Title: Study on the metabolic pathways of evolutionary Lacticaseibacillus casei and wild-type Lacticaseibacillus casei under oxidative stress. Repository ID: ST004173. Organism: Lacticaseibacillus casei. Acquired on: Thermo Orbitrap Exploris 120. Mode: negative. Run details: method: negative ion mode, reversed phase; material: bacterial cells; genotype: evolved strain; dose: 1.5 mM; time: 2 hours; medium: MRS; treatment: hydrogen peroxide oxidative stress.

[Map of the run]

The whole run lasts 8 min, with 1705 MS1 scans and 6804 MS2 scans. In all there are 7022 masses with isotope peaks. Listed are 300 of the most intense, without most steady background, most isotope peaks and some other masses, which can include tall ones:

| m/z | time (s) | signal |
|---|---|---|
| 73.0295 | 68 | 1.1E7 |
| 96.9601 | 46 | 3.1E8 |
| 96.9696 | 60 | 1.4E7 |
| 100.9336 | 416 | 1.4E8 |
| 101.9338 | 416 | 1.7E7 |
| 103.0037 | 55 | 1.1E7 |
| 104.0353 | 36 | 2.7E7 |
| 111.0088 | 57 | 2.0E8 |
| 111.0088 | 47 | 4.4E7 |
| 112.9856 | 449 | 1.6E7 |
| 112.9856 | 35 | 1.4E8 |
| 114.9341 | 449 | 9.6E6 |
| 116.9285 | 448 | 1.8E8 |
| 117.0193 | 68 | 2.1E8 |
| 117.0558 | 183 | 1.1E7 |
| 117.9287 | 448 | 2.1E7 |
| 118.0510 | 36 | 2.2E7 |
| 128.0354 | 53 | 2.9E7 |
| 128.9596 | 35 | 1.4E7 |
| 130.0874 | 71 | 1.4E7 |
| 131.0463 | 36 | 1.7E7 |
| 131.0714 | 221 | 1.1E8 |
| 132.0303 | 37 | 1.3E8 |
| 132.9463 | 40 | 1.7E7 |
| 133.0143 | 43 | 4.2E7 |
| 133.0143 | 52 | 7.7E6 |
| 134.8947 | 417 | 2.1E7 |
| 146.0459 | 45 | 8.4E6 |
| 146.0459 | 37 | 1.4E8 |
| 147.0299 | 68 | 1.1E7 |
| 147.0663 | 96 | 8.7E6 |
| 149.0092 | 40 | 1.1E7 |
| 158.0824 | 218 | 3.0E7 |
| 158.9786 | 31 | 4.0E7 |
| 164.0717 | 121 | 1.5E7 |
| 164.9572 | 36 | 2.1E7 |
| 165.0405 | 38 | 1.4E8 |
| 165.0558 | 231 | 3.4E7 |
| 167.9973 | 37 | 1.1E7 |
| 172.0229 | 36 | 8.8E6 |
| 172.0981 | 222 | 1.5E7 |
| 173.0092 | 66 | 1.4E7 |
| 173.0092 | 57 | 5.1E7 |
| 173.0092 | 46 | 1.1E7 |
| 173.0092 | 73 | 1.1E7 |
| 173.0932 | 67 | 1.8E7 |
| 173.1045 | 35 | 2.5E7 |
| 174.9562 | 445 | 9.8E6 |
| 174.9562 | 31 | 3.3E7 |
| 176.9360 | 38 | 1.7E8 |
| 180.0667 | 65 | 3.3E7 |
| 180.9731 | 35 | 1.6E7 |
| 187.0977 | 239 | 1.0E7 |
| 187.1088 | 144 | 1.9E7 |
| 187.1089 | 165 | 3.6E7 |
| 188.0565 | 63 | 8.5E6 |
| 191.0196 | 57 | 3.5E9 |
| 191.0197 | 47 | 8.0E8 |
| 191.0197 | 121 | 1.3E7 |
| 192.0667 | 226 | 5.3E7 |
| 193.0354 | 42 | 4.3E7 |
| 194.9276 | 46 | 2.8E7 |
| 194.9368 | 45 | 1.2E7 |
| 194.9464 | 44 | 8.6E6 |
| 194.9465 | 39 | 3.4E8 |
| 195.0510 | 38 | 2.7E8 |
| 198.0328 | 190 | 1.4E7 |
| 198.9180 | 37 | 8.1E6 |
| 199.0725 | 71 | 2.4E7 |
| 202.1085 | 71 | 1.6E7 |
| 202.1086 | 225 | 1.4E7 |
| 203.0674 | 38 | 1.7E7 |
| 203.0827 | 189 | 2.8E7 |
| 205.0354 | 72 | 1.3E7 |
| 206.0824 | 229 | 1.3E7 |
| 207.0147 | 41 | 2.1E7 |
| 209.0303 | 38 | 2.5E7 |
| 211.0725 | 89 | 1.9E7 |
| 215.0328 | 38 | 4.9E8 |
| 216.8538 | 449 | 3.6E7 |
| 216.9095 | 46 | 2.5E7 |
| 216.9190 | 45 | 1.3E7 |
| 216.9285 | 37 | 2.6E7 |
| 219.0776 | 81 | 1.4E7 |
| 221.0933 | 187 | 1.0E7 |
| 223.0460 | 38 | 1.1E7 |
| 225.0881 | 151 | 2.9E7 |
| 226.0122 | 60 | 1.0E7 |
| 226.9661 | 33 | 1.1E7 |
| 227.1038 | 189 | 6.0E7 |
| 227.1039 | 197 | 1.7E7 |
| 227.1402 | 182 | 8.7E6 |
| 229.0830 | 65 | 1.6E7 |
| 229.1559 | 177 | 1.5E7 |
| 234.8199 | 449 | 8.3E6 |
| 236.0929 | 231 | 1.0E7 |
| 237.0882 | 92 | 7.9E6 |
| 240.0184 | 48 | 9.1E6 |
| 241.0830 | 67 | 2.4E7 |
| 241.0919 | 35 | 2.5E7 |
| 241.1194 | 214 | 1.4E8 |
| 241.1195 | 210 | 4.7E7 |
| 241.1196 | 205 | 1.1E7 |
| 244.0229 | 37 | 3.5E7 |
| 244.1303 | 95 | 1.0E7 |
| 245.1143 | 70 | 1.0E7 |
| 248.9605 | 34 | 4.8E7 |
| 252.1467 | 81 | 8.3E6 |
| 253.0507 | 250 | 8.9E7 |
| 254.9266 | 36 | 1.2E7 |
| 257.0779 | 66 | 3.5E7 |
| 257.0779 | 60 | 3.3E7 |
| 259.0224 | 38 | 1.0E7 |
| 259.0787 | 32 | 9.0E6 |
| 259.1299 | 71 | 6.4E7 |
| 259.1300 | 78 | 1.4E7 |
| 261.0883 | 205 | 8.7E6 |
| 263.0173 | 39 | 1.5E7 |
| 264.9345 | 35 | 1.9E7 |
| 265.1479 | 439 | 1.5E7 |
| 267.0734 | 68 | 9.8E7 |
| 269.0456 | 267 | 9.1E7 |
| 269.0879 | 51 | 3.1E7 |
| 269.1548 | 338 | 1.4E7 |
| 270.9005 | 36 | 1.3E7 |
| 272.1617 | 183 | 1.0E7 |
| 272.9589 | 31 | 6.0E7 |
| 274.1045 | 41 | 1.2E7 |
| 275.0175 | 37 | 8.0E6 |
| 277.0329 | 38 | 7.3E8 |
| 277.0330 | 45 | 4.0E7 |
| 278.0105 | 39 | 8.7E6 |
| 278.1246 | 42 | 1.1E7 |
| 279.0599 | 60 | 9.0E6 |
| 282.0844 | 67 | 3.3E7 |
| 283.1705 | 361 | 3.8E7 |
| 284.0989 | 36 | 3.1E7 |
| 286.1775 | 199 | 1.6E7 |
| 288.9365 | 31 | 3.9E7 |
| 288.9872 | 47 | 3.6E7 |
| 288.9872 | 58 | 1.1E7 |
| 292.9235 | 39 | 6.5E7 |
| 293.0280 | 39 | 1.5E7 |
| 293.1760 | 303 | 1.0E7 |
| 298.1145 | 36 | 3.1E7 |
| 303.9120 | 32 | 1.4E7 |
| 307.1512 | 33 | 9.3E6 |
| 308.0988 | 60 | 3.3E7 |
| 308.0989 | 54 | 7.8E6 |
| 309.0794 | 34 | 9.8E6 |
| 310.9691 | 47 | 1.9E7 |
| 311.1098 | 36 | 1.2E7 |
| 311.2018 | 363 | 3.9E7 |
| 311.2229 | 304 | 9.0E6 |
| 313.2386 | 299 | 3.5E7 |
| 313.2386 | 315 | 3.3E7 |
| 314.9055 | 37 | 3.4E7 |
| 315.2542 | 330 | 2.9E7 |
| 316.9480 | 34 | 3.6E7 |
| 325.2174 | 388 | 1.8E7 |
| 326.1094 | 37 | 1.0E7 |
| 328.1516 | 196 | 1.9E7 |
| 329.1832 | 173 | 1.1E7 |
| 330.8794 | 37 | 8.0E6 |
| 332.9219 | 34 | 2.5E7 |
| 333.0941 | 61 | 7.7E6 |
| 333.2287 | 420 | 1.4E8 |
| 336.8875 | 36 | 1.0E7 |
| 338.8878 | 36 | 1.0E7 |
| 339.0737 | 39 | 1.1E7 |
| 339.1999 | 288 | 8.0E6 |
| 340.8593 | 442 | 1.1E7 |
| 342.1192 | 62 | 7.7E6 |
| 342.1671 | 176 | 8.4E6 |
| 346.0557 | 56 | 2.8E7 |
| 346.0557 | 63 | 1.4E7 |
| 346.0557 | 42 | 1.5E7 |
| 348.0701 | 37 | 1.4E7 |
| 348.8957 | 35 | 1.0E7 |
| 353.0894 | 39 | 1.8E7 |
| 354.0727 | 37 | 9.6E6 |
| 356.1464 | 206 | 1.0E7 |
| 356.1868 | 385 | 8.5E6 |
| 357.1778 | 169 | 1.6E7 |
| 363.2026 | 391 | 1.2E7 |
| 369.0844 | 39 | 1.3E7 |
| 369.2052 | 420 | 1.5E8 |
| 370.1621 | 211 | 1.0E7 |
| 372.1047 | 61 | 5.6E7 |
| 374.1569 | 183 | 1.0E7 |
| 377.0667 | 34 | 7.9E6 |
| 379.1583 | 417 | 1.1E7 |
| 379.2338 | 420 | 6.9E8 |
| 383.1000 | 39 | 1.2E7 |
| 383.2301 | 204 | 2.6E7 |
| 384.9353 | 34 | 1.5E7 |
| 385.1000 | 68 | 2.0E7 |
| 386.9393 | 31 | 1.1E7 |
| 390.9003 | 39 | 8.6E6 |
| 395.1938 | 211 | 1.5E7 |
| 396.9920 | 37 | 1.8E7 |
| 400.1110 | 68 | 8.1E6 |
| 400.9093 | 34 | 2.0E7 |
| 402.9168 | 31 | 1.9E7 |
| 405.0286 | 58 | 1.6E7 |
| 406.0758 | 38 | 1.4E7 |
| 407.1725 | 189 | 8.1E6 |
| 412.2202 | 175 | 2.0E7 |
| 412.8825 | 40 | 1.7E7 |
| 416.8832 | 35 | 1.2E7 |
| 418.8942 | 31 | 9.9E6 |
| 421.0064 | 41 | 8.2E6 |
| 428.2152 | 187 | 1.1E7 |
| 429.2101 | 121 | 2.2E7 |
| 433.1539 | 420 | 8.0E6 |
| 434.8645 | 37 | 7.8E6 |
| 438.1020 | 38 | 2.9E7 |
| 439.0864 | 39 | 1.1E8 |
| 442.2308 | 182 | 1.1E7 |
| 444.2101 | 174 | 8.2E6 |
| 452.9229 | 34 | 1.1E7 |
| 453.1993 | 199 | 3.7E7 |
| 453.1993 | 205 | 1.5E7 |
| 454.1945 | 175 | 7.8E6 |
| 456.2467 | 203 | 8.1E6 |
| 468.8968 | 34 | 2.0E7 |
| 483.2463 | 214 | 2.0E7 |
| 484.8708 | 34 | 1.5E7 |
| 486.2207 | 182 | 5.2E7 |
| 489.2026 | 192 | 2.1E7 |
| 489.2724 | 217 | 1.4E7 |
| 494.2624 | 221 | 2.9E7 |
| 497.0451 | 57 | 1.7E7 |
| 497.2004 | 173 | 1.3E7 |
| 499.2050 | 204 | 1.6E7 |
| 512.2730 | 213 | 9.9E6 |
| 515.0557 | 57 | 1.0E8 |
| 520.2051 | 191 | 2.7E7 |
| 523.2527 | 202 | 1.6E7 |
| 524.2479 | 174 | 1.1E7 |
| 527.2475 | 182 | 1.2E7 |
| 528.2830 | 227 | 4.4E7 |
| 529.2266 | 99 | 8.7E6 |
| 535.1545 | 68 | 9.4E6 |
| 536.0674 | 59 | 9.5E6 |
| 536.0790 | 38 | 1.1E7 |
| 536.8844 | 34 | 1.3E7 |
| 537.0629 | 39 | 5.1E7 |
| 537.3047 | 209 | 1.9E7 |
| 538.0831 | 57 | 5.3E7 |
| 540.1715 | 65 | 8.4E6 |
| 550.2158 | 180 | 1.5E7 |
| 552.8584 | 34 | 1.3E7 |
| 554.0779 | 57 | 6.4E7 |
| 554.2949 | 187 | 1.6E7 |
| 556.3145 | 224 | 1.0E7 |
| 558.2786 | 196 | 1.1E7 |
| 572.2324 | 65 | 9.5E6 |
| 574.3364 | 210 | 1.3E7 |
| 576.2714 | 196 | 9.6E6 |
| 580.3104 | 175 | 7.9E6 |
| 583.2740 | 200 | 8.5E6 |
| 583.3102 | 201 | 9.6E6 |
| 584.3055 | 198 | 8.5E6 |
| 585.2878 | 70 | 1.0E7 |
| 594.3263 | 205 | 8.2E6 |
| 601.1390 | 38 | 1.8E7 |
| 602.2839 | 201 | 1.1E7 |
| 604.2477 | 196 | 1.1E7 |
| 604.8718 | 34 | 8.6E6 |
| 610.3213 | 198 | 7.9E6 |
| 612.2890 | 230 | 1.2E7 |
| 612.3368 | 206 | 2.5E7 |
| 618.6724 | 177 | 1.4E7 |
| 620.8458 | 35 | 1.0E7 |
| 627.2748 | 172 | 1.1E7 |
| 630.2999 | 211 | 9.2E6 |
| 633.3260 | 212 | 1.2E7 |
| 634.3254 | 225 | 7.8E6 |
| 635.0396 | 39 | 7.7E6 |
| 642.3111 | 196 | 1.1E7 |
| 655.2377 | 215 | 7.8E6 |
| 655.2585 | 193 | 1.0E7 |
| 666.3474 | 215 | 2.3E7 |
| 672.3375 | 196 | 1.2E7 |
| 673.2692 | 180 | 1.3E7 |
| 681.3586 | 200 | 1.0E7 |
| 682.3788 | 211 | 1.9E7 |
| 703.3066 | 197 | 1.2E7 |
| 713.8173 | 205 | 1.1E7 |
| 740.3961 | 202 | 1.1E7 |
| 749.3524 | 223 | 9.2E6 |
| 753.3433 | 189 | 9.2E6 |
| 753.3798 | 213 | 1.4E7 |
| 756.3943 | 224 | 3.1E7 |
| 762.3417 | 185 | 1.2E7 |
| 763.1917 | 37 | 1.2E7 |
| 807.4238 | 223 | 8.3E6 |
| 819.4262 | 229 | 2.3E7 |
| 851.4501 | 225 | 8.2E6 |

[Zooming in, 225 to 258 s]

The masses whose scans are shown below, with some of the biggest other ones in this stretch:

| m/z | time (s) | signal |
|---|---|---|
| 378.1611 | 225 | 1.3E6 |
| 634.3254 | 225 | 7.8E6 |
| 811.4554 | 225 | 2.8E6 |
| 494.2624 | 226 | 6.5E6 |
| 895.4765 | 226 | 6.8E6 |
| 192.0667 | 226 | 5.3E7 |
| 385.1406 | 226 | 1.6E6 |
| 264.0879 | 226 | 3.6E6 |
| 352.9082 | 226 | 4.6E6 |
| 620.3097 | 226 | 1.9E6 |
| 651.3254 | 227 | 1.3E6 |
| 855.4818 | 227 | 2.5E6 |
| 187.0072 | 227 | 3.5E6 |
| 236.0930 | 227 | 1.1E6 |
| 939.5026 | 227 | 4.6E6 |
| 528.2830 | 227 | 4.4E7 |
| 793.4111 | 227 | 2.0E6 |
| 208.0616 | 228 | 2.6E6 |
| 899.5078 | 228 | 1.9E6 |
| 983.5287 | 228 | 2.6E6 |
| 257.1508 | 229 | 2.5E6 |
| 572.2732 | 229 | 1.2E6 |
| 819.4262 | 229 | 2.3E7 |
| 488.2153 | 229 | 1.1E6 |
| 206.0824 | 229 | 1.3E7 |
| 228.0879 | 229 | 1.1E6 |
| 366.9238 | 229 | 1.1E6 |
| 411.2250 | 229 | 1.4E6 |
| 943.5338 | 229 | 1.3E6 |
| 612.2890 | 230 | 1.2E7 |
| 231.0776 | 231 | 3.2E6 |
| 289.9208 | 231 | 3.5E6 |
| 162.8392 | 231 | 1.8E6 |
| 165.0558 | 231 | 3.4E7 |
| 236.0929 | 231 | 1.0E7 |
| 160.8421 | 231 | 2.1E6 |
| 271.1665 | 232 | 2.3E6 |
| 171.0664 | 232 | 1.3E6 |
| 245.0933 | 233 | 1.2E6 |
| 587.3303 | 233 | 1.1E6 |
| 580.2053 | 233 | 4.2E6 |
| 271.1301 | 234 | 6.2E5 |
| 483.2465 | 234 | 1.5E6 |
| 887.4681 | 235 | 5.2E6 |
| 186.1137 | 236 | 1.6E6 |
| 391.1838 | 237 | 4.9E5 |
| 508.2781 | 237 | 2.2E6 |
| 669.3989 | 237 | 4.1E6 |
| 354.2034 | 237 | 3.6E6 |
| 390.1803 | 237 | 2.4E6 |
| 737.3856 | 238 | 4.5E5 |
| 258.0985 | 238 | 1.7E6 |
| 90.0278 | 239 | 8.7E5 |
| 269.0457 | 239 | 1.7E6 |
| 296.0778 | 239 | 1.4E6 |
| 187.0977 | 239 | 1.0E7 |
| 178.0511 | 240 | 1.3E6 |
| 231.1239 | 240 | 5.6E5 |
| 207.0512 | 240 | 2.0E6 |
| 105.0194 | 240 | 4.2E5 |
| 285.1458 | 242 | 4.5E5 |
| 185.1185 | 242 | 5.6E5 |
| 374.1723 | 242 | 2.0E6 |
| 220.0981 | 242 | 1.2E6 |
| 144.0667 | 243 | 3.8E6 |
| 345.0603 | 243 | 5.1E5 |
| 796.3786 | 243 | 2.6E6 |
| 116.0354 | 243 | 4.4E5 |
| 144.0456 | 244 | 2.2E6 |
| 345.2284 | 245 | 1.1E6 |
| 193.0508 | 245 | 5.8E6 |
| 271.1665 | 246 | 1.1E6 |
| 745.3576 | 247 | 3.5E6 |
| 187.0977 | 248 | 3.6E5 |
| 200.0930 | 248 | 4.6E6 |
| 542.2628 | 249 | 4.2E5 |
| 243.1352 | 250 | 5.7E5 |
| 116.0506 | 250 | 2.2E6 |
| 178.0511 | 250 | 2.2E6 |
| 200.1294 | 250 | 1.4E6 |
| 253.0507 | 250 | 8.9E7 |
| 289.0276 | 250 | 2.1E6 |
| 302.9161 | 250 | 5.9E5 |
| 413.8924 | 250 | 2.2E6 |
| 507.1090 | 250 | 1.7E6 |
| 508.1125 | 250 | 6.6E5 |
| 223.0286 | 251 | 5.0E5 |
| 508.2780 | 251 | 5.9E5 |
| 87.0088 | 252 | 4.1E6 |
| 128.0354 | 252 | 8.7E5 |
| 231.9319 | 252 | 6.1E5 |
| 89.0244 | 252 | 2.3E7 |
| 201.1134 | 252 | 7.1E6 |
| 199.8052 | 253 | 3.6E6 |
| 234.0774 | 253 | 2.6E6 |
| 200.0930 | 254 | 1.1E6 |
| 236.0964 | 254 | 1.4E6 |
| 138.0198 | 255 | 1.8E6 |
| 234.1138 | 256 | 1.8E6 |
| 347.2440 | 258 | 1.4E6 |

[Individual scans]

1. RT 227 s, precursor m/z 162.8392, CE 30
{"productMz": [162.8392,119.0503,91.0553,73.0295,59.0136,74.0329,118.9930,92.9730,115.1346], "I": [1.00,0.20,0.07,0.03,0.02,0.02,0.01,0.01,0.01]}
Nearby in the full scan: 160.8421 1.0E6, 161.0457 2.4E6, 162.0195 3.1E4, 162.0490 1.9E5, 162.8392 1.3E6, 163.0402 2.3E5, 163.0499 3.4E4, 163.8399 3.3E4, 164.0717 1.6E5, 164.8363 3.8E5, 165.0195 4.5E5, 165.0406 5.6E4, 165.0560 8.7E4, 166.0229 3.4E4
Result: Formula: undetermined. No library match.

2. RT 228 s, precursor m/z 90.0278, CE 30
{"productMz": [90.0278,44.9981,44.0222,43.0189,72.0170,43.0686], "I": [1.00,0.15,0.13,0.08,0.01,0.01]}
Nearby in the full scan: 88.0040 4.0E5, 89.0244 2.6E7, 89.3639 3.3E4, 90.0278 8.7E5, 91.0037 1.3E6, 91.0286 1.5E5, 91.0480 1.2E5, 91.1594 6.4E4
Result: Ion formula C3H5O3-; adduct and structure open. What was isolated is the M+1 isotope of that ion.

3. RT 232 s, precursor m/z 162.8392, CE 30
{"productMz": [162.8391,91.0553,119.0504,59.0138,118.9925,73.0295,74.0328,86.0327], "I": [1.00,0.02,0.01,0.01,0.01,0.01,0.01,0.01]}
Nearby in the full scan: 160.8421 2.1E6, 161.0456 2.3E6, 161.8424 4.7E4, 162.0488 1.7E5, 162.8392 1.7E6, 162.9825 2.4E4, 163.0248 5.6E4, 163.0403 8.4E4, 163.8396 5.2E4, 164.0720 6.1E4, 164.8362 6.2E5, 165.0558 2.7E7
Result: Formula: undetermined. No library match.

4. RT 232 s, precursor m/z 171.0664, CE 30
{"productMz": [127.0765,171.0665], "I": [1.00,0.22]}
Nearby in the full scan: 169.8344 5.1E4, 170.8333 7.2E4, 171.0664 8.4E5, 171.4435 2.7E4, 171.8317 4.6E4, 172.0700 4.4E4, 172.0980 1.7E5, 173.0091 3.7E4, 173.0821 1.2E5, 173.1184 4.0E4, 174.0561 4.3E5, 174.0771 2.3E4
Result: Likely formula C8H12O4 ([M-H]-, ion C8H11O4-). This scan alone may not settle the call.
Structure candidates for C8H12O4 [M-H]-, most likely first: 1,2-Cyclohexanedicarboxylic acid, O=C(O)C1CCCCC1C(=O)O: 0.09; not listed: 0.91
Peak assignments: m/z 171.0665 C8H11O4- precursor; m/z 127.0765 C7H11O2-

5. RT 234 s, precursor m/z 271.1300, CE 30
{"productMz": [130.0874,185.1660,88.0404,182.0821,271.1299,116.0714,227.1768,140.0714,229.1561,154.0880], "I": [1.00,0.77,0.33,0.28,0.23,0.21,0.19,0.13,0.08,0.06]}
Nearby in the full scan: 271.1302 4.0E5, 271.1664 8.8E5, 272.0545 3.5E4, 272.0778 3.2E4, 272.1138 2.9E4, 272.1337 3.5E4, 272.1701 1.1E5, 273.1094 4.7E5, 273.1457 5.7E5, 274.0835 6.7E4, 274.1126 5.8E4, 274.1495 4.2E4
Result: Tentative composition C12H19N2O5-. The spectrum may be mixed.
Peak assignments: m/z 271.1299 C12H19N2O5- precursor; m/z 182.0821 C9H12NO3-; m/z 154.0880 C8H12NO2-; m/z 140.0714 C7H10NO2-; m/z 130.0874 C6H12NO2-; m/z 116.0714 C5H10NO2-; m/z 88.0404 C3H6NO2-

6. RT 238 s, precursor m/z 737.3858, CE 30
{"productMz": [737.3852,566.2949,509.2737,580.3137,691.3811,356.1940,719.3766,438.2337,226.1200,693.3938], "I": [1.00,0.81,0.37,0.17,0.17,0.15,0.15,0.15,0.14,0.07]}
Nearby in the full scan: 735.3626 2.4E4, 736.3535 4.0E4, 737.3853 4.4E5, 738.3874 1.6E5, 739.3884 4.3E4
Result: Tentative composition C36H54N6NaO9-. This ion alone may not settle the call.
Peak assignments: m/z 737.3852 C36H54N6NaO9- precursor; m/z 719.3766 C36H52N6NaO8-; m/z 693.3938 C35H54N6NaO7-; m/z 691.3811 C35H52N6NaO7-; m/z 580.3137 C31H42N5O6-; m/z 566.2949 C28H41N5NaO6-; m/z 438.2337 C18H33N5NaO6-; m/z 356.1940 C15H26N5O5-; m/z 226.1200 C10H16N3O3-

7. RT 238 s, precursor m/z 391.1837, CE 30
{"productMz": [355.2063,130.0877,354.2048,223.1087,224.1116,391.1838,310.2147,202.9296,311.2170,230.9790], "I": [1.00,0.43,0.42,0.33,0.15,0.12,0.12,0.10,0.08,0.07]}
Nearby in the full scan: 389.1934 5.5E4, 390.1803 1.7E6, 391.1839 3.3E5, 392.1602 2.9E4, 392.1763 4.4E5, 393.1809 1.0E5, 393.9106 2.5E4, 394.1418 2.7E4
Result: Tentative composition C17H29ClN3O5-. What was isolated is the M+1 isotope of that ion.

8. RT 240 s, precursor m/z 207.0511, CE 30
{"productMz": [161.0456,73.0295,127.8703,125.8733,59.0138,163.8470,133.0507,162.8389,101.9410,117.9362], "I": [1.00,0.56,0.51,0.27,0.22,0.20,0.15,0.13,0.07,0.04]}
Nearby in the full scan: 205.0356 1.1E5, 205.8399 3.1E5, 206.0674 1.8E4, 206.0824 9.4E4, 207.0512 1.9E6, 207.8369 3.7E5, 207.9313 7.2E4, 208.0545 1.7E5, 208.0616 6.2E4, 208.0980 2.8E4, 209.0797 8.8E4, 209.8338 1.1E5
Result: Ion formula C7H11O7-; adduct and structure open.
Peak assignments: m/z 161.0456 C6H9O5-; m/z 133.0507 C5H9O4-; m/z 73.0295 C3H5O2-; m/z 59.0138 C2H3O2-

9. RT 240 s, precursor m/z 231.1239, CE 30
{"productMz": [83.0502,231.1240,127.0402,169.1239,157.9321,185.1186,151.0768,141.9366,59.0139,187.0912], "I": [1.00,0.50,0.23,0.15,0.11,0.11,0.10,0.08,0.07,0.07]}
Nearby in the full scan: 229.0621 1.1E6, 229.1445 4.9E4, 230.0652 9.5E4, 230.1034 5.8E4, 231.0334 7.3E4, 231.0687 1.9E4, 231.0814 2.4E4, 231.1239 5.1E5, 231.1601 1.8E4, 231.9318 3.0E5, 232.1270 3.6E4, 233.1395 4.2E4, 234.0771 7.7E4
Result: Ion formula C11H19O5-; adduct and structure open.
Peak assignments: m/z 231.1240 C11H19O5- precursor; m/z 185.1186 C10H17O3-; m/z 169.1239 C10H17O2-; m/z 151.0768 C9H11O2-; m/z 127.0402 C6H7O3-; m/z 83.0502 C5H7O-; m/z 59.0139 C2H3O2-

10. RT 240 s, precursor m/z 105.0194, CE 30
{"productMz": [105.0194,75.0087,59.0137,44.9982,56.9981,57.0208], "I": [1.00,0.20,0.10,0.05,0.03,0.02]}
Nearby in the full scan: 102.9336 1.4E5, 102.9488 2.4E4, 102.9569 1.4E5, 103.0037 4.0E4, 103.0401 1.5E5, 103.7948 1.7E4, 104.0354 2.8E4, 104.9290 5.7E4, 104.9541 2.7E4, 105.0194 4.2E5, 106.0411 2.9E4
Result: Ion formula C3H5O4-; adduct and structure open. Likely class: Organooxygen compounds.
Peak assignments: m/z 105.0194 C3H5O4- precursor; m/z 75.0087 C2H3O3-; m/z 59.0137 C2H3O2-; m/z 56.9981 C2HO2-; m/z 44.9982 CHO2-

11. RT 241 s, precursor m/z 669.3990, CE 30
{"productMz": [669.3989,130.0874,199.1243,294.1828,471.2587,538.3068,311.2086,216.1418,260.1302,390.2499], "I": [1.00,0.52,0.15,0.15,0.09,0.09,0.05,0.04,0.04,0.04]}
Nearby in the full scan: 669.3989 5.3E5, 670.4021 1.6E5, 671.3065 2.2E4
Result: Likely formula C35H54N6O7 ([M-H]-, ion C35H53N6O7-). Likely class: Polypeptides.
Structure candidates for C35H54N6O7 [M-H]-, most likely first: CC(C)CC(NC(=O)C(Cc1ccccc1)NC(=O)C1CCCN1C(=O)C1CCCN1C(=O)C(NC(=O)C(N)C(C)C)C(C)C)C(=O)O: 0.13; CCC(C)C(NC(=O)C(Cc1ccccc1)NC(=O)C1CCCN1C(=O)C1CCCN1C(=O)C(NC(=O)C(N)C(C)C)C(C)C)C(=O)O (in silico): 0.03; not listed: 0.84
Peak assignments: m/z 669.3989 C35H53N6O7- precursor; m/z 538.3068 C34H40N3O3-; m/z 471.2587 C20H35N6O7-; m/z 390.2499 C19H36NO7-; m/z 294.1828 C15H24N3O3-; m/z 199.1243 C13H15N2-; m/z 130.0874 C6H12NO2-

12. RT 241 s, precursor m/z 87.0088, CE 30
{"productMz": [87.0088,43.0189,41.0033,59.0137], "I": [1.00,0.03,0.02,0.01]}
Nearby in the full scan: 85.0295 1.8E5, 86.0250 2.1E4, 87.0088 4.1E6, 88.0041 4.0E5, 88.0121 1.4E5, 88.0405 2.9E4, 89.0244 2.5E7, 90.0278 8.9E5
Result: Ion formula C3H3O3-; adduct and structure open.
Peak assignments: m/z 87.0088 C3H3O3- precursor; m/z 59.0137 C2H3O2-; m/z 43.0189 C2H3O-; m/z 41.0033 C2HO-

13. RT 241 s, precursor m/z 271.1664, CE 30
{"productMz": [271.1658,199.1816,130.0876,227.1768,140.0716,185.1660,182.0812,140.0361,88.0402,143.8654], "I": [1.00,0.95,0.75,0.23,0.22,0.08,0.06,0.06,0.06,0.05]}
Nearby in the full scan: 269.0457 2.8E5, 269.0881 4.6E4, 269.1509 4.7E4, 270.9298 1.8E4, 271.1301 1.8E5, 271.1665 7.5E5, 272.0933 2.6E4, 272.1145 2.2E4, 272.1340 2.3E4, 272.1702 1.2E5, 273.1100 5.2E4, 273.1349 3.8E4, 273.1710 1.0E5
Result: Ion formula C13H23N2O4-; adduct and structure open. Likely class: Carboxylic acids and derivatives.
Peak assignments: m/z 271.1658 C13H23N2O4- precursor; m/z 227.1768 C12H23N2O2-; m/z 199.1816 C11H23N2O-; m/z 185.1660 C10H21N2O-; m/z 140.0716 C7H10NO2-; m/z 140.0361 C6H6NO3-; m/z 130.0876 C6H12NO2-; m/z 88.0402 C3H6NO2-

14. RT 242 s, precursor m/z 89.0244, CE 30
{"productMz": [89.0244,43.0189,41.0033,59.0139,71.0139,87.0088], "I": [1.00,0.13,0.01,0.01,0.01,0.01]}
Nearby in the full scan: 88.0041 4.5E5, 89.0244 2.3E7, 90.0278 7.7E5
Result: Ion formula C3H5O3-; adduct and structure open.
Peak assignments: m/z 89.0244 C3H5O3- precursor; m/z 71.0139 C3H3O2-; m/z 59.0139 C2H3O2-; m/z 43.0189 C2H3O-; m/z 41.0033 C2HO-

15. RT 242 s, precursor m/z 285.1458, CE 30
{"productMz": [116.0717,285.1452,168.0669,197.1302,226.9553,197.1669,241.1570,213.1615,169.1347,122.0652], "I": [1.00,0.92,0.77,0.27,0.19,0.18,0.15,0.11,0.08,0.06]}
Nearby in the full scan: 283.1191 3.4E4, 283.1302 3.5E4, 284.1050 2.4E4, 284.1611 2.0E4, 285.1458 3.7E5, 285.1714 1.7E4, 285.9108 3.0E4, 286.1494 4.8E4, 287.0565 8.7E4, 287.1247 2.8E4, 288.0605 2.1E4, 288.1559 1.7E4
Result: Ion formula C13H21N2O5-; adduct and structure open. Likely class: Carboxylic acids and derivatives.
Peak assignments: m/z 285.1452 C13H21N2O5- precursor; m/z 213.1615 C11H21N2O2-; m/z 197.1669 C11H21N2O-; m/z 197.1302 C10H17N2O2-; m/z 169.1347 C9H17N2O-; m/z 168.0669 C8H10NO3-; m/z 116.0717 C5H10NO2-

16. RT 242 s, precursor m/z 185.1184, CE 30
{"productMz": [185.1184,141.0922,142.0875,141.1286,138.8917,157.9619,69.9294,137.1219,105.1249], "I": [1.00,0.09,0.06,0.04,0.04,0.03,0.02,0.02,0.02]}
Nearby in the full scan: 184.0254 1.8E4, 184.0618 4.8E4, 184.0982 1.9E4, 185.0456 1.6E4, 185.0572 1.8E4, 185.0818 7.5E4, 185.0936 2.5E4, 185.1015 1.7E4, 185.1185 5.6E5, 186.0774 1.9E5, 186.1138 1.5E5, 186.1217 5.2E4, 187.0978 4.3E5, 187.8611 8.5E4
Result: Ion formula C10H17O3-; adduct and structure open.

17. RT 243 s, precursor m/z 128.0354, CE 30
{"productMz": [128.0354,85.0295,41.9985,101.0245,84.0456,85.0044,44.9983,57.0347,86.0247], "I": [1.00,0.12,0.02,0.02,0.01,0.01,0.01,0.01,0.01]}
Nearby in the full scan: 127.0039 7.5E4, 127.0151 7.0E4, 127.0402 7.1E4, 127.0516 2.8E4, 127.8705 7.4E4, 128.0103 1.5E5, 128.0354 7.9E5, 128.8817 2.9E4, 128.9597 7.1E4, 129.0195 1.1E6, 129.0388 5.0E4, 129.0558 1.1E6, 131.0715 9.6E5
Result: Ion formula C5H6NO3-; adduct and structure open. May be an in-source fragment.
Peak assignments: m/z 128.0354 C5H6NO3- precursor; m/z 101.0245 C4H5O3-; m/z 86.0247 C3H4NO2-; m/z 85.0295 C4H5O2-; m/z 84.0456 C4H6NO-; m/z 57.0347 C3H5O-; m/z 44.9983 CHO2-; m/z 41.9985 CNO-

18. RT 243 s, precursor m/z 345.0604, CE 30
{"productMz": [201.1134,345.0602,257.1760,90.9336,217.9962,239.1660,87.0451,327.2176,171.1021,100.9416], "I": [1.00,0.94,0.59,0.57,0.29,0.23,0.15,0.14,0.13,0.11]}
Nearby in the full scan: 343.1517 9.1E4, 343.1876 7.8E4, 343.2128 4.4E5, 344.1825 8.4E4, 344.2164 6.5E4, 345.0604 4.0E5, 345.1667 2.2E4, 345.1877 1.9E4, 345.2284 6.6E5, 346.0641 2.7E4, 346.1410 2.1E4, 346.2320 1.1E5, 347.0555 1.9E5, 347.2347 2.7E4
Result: By mass alone: 87.0451 C4H7O2-. Formula: undetermined. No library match. The spectrum may be mixed.

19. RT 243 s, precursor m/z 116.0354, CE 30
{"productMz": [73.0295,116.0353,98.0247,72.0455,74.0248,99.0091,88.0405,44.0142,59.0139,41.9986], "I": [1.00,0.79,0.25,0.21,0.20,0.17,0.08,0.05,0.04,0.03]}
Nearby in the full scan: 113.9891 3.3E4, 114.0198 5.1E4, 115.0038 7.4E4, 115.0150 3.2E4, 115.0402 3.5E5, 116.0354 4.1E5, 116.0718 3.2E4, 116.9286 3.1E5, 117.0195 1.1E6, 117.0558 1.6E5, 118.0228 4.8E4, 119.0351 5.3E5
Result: Likely formula C4H7NO3 ([M-H]-, ion C4H6NO3-).
Structure candidates for C4H7NO3 [M-H]-, most likely first: Succinamic acid, NC(=O)CCC(=O)O: 0.10; not listed: 0.90
Peak assignments: m/z 116.0353 C4H6NO3- precursor; m/z 99.0091 C4H3O3-; m/z 98.0247 C4H4NO2-; m/z 88.0405 C3H6NO2-; m/z 74.0248 C2H4NO2-; m/z 73.0295 C3H5O2-; m/z 72.0455 C3H6NO-; m/z 44.0142 CH2NO-

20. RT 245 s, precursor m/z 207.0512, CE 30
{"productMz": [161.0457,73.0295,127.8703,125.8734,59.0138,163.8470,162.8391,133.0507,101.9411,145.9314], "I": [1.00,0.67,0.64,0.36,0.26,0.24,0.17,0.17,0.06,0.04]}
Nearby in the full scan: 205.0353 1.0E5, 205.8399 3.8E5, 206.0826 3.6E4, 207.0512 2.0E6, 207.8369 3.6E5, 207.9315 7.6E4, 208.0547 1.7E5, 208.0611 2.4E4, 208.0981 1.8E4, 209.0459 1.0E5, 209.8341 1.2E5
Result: Ion formula C7H11O7-; adduct and structure open.
Peak assignments: m/z 161.0457 C6H9O5-; m/z 133.0507 C5H9O4-; m/z 73.0295 C3H5O2-; m/z 59.0138 C2H3O2-

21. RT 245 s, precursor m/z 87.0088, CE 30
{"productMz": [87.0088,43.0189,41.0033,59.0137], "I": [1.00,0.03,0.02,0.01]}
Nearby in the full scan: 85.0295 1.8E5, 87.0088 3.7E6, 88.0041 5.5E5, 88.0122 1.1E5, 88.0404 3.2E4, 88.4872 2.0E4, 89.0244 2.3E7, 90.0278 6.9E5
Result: Ion formula C3H3O3-; adduct and structure open.
Peak assignments: m/z 87.0088 C3H3O3- precursor; m/z 59.0137 C2H3O2-; m/z 43.0189 C2H3O-; m/z 41.0033 C2HO-

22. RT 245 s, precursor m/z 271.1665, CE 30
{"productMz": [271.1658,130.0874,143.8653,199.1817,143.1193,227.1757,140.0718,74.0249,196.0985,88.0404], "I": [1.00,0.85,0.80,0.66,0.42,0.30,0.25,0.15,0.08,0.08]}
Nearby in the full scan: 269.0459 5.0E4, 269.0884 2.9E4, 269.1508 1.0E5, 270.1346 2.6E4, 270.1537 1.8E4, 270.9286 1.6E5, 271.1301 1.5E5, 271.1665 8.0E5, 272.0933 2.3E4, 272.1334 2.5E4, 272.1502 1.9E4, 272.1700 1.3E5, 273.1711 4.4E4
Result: Ion formula C13H23N2O4-; adduct and structure open. Likely class: Carboxylic acids and derivatives.
Peak assignments: m/z 271.1658 C13H23N2O4- precursor; m/z 227.1757 C12H23N2O2-; m/z 199.1817 C11H23N2O-; m/z 196.0985 C10H14NO3-; m/z 143.1193 C7H15N2O-; m/z 140.0718 C7H10NO2-; m/z 130.0874 C6H12NO2-; m/z 88.0404 C3H6NO2-; m/z 74.0249 C2H4NO2-

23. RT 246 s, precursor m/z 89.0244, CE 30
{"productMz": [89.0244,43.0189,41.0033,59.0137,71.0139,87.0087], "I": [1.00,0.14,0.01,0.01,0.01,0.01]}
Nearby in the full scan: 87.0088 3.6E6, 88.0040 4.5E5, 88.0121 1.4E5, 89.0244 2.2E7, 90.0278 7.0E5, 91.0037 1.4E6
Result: Ion formula C3H5O3-; adduct and structure open. May be an in-source fragment.
Peak assignments: m/z 89.0244 C3H5O3- precursor; m/z 71.0139 C3H3O2-; m/z 59.0137 C2H3O2-; m/z 43.0189 C2H3O-; m/z 41.0033 C2HO-

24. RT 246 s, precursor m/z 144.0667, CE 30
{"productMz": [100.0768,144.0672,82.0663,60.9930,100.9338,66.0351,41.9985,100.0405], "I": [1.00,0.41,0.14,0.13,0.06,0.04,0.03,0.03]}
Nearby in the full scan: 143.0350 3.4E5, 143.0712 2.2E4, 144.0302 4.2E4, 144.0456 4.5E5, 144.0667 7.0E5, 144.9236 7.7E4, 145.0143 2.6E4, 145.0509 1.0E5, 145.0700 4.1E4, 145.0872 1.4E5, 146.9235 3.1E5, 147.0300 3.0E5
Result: Likely formula C6H11NO3 ([M-H]-, ion C6H10NO3-).
Structure candidates for C6H11NO3 [M-H]-, most likely first: 2-(hydroxyimino)isohexanoic acid, CC(C)CC(=NO)C(=O)O: 0.37; not listed: 0.63
Peak assignments: m/z 144.0672 C6H10NO3- precursor; m/z 100.0768 C5H10NO-; m/z 82.0663 C5H8N-; m/z 60.9930 CHO3-

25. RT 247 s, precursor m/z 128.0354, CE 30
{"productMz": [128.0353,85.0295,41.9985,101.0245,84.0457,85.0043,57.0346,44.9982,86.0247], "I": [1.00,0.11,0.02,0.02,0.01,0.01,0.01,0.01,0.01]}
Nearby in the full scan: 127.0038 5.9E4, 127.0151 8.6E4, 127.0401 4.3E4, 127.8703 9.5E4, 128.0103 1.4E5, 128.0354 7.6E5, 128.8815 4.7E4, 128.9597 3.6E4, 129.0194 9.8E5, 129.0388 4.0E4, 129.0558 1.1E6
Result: Ion formula C5H6NO3-; adduct and structure open. May be an in-source fragment.
Peak assignments: m/z 128.0353 C5H6NO3- precursor; m/z 101.0245 C4H5O3-; m/z 86.0247 C3H4NO2-; m/z 85.0295 C4H5O2-; m/z 84.0457 C4H6NO-; m/z 57.0346 C3H5O-; m/z 44.9982 CHO2-; m/z 41.9985 CNO-

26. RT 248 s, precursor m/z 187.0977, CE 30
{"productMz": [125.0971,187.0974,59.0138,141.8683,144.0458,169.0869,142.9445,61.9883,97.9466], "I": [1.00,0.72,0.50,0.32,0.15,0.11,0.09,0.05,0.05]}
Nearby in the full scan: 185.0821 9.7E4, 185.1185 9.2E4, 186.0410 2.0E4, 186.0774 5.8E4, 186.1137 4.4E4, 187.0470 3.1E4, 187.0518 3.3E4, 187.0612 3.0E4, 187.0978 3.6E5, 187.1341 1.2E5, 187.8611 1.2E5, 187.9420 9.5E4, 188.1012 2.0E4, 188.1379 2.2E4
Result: Likely formula C9H16O4 ([M-H]-, ion C9H15O4-).
Structure candidates for C9H16O4 [M-H]-, most likely first: Azelaic acid, O=C(O)CCCCCCCC(=O)O: 0.40; 3,4-dimethylheptanedioic acid, CC(CCC(=O)O)C(C)CC(=O)O: 0.13; 3,5-dimethylheptanedioic acid, CC(CC(=O)O)CC(C)CC(=O)O: 0.05; 3-ethylheptanedioic acid, CCC(CCCC(=O)O)CC(=O)O: 0.04; not listed: 0.38
Peak assignments: m/z 187.0974 C9H15O4- precursor; m/z 169.0869 C9H13O3-; m/z 125.0971 C8H13O-; m/z 59.0138 C2H3O2-

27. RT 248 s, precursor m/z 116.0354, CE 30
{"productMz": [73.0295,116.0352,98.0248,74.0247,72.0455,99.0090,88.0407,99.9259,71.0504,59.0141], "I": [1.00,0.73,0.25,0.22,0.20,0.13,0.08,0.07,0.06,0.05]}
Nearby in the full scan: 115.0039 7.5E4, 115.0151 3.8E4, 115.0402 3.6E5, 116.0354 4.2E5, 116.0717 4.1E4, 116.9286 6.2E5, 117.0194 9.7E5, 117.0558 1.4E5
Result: Likely formula C4H7NO3 ([M-H]-, ion C4H6NO3-).
Structure candidates for C4H7NO3 [M-H]-, most likely first: Succinamic acid, NC(=O)CCC(=O)O: 0.10; not listed: 0.90
Peak assignments: m/z 116.0352 C4H6NO3- precursor; m/z 99.0090 C4H3O3-; m/z 98.0248 C4H4NO2-; m/z 88.0407 C3H6NO2-; m/z 74.0247 C2H4NO2-; m/z 73.0295 C3H5O2-; m/z 72.0455 C3H6NO-; m/z 59.0141 C2H3O2-

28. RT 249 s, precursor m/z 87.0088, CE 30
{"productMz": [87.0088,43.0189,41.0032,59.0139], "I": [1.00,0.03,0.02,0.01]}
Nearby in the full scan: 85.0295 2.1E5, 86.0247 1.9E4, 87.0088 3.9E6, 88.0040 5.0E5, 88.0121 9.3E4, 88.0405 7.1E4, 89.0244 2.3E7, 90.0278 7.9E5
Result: Ion formula C3H3O3-; adduct and structure open.
Peak assignments: m/z 87.0088 C3H3O3- precursor; m/z 59.0139 C2H3O2-; m/z 43.0189 C2H3O-; m/z 41.0032 C2HO-

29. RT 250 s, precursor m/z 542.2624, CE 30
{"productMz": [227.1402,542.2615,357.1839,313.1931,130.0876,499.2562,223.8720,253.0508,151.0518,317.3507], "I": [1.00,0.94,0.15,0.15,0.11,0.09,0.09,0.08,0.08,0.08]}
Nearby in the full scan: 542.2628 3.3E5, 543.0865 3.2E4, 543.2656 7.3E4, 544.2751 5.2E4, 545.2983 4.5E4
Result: By mass alone: 130.0876 C6H12NO2-. Formula: undetermined. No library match.

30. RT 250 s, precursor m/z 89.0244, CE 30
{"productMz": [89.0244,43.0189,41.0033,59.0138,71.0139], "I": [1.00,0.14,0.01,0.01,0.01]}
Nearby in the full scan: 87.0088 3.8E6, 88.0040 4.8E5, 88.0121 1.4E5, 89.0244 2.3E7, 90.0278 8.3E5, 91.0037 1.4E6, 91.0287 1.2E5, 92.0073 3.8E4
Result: Ion formula C3H5O3-; adduct and structure open. May be an in-source fragment.
Peak assignments: m/z 89.0244 C3H5O3- precursor; m/z 71.0139 C3H3O2-; m/z 59.0138 C2H3O2-; m/z 43.0189 C2H3O-; m/z 41.0033 C2HO-

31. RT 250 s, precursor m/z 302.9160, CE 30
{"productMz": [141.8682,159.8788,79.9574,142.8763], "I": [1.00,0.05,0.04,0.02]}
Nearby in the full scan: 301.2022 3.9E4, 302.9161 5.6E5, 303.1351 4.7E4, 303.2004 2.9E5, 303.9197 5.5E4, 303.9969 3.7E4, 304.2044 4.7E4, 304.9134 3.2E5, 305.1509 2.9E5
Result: Likely inorganic or metal-containing ion.

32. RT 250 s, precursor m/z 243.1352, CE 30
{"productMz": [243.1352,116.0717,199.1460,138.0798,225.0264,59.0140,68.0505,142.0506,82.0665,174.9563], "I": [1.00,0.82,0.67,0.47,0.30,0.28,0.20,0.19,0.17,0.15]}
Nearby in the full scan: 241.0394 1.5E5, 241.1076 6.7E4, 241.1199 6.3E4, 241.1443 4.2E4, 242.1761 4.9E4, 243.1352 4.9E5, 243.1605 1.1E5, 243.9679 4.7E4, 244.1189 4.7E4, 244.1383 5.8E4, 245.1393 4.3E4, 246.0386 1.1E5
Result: Likely formula C11H20N2O4 ([M-H]-, ion C11H19N2O4-). Likely class: Carboxylic acids and derivatives.
Peak assignments: m/z 243.1352 C11H19N2O4- precursor; m/z 199.1460 C10H19N2O2-; m/z 142.0506 C6H8NO3-; m/z 138.0798 C7H10N2O-•; m/z 116.0717 C5H10NO2-; m/z 82.0665 C5H8N-; m/z 68.0505 C4H6N-; m/z 59.0140 C2H3O2-

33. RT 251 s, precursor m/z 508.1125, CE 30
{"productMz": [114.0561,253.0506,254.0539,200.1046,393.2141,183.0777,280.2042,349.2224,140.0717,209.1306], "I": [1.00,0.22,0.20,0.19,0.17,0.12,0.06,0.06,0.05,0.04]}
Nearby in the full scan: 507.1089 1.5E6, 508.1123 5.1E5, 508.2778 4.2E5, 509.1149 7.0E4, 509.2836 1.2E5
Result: Tentative composition C30H19O8-. What was isolated is the M+1 isotope of that ion.

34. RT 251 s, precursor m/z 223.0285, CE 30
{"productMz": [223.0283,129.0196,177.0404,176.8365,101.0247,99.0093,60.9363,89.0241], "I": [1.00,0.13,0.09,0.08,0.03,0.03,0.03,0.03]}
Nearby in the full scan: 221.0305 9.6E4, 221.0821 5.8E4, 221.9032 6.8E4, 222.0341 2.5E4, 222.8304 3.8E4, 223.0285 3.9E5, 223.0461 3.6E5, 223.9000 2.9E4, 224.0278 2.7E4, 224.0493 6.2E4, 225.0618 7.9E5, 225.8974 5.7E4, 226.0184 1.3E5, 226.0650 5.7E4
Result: By mass alone: 129.0196 C5H5O4-, 101.0247 C4H5O3-, 89.0241 C3H5O3-. Commonly read as 89.0241 (lactate), though other structures fit. Formula: undetermined. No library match. The spectrum may be mixed.

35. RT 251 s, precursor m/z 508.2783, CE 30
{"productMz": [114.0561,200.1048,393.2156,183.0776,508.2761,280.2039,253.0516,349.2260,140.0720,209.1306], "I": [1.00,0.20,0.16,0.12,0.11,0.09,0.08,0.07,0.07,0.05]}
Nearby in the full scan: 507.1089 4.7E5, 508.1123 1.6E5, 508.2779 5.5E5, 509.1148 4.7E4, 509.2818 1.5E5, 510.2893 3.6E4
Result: Likely formula C24H39N5O7 ([M-H]-, ion C24H38N5O7-). Likely class: Polypeptides.
Peak assignments: m/z 508.2761 C24H38N5O7- precursor; m/z 393.2156 C21H31NO6-•; m/z 280.2039 C15H26N3O2-; m/z 200.1048 C8H14N3O3-; m/z 183.0776 C8H11N2O3-; m/z 140.0720 C7H10NO2-; m/z 114.0561 C5H8NO2-

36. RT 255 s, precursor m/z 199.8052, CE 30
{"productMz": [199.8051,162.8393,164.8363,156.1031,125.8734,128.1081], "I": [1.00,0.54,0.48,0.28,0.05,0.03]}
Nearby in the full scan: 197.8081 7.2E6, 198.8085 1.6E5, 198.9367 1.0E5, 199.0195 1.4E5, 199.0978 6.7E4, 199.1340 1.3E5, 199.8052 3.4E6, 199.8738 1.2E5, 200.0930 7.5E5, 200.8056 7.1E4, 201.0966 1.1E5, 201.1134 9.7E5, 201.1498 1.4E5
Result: Likely inorganic or metal-containing ion. This scan alone may not settle the call.

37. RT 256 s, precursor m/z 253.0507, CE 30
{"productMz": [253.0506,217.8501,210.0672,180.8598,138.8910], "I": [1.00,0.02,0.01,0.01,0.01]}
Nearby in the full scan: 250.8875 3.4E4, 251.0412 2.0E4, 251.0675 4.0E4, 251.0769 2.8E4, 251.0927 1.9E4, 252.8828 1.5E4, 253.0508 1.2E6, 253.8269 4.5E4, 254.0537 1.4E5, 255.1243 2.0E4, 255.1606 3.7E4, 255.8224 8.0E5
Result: Likely formula C15H10O4 ([M-H]-, ion C15H9O4-).

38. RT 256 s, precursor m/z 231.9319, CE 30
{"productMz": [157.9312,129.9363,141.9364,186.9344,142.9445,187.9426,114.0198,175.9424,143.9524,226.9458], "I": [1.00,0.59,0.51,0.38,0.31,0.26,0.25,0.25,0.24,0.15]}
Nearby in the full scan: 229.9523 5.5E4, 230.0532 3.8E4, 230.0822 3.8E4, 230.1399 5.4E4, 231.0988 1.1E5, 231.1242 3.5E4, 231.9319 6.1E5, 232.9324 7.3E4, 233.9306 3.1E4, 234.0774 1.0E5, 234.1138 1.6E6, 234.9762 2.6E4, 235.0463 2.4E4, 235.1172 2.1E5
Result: Likely inorganic or metal-containing ion.

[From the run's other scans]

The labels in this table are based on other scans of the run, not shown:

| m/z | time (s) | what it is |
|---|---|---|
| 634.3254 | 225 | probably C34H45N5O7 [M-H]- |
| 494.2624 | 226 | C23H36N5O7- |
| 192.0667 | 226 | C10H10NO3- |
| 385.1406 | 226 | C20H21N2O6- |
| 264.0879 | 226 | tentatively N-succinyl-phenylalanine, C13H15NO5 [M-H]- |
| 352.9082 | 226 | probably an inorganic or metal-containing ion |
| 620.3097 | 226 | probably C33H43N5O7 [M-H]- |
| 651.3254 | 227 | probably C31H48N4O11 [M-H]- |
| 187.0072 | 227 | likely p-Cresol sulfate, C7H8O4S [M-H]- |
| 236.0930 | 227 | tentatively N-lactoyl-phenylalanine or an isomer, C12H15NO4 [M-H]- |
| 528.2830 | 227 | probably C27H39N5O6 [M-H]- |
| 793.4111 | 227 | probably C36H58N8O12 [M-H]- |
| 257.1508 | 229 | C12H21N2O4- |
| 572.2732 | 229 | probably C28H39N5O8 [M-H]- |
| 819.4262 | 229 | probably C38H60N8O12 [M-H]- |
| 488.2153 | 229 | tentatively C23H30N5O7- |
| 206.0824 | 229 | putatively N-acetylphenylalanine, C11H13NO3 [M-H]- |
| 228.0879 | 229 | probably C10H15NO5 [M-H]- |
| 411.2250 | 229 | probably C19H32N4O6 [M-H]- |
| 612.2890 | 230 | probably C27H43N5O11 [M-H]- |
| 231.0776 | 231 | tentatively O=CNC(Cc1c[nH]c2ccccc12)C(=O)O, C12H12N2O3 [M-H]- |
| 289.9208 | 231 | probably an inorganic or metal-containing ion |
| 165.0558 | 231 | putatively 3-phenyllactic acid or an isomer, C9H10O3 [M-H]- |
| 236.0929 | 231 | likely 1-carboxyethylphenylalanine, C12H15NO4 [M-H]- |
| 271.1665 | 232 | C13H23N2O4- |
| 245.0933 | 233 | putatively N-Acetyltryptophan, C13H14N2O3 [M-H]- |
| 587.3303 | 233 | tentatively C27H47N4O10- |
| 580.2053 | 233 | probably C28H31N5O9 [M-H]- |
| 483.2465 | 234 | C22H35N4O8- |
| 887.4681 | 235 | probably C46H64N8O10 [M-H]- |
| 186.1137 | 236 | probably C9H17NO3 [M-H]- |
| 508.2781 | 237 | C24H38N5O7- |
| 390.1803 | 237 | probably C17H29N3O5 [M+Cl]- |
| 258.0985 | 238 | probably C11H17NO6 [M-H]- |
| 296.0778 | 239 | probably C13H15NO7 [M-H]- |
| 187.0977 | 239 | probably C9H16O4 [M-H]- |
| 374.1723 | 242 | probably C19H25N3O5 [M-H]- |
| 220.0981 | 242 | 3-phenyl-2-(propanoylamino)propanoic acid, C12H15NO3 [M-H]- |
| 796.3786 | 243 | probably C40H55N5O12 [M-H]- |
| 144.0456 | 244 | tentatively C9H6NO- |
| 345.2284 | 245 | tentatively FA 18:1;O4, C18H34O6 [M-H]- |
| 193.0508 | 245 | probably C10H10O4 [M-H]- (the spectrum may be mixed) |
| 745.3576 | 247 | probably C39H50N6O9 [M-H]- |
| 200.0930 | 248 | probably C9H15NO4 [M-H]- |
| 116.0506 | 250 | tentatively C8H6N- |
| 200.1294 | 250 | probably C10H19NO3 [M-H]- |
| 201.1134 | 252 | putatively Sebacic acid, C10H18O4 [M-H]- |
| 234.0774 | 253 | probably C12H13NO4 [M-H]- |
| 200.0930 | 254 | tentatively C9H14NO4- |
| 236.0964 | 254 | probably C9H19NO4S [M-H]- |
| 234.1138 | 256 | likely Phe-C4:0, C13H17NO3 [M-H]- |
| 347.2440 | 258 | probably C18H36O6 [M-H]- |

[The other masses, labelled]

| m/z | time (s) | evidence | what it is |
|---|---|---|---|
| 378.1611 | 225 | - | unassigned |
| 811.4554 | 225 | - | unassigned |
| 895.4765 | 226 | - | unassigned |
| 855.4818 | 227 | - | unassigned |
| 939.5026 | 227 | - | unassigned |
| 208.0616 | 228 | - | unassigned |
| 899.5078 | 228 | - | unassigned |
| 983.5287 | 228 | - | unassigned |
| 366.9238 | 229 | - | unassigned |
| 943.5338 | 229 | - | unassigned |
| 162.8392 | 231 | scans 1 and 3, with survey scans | probably an isotope peak of 160.8421 |
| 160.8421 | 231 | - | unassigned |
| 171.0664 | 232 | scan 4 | probably C8H12O4 [M-H]- |
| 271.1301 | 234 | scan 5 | tentatively C12H19N2O5- (the spectrum may be mixed) |
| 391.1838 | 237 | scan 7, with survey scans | probably an isotope peak of 390.1803 |
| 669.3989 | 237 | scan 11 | probably C35H54N6O7 [M-H]- |
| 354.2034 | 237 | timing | probably [M-H]- of the molecule that gives 390.1803 (C17H29N3O5) |
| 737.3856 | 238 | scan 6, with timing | probably [M-H+HCOONa]- of the molecule that gives 669.3989 (C35H54N6O7) |
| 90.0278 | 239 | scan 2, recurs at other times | perhaps an isotope peak of C3H5O3- (perhaps background, or a peak's tail) |
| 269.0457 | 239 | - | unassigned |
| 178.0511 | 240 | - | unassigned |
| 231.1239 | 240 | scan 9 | C11H19O5- |
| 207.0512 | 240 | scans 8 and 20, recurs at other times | C7H11O7- (perhaps background, or a peak's tail) |
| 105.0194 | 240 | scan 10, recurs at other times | C3H5O4- (perhaps background, or a peak's tail) |
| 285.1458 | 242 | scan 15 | C13H21N2O5- |
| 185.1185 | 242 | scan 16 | probably C10H17O3- |
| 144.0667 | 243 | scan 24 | probably C6H11NO3 [M-H]- |
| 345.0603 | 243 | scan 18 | unassigned |
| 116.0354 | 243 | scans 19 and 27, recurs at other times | probably C4H7NO3 [M-H]- (perhaps background, or a peak's tail) |
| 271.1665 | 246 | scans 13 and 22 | C13H23N2O4- |
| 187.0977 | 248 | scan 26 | probably C9H16O4 [M-H]- |
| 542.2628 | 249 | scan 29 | unassigned |
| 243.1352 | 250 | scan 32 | probably C11H20N2O4 [M-H]- |
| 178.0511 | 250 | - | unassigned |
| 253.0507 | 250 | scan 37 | probably C15H10O4 [M-H]- |
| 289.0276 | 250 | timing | probably [M+Cl]- of the molecule that gives 253.0507 (C15H10O4) |
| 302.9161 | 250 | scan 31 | probably an inorganic or metal-containing ion |
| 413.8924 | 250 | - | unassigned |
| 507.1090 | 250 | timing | probably [2M-H]- of the molecule that gives 253.0507 (C15H10O4) |
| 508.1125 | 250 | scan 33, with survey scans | probably an isotope peak of 507.1090 |
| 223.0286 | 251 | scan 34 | unassigned |
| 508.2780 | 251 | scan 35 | probably C24H39N5O7 [M-H]- |
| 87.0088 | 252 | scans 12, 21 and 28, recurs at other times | C3H3O3- (perhaps background, or a peak's tail) |
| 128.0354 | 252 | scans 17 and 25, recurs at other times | C5H6NO3- (perhaps background, or a peak's tail) |
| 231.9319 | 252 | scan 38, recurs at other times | probably an inorganic or metal-containing ion (perhaps background, or a peak's tail) |
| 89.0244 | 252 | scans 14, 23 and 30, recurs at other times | C3H5O3- (perhaps background, or a peak's tail) |
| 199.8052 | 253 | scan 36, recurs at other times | probably an inorganic or metal-containing ion (perhaps background, or a peak's tail) |
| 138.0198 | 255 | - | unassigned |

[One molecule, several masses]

- At 237 s, 2 masses probably come from one molecule, C35H54N6O7: 669.3989 [M-H]- and 737.3856 [M-H+HCOONa]-.
- At 237 s, 2 masses probably come from one molecule, C17H29N3O5: 390.1803 [M+Cl]- and 354.2034 [M-H]-.
- At 250 s, 3 masses probably come from one molecule, C15H10O4: 253.0507 [M-H]-, 289.0276 [M+Cl]- and 507.1090 [2M-H]-.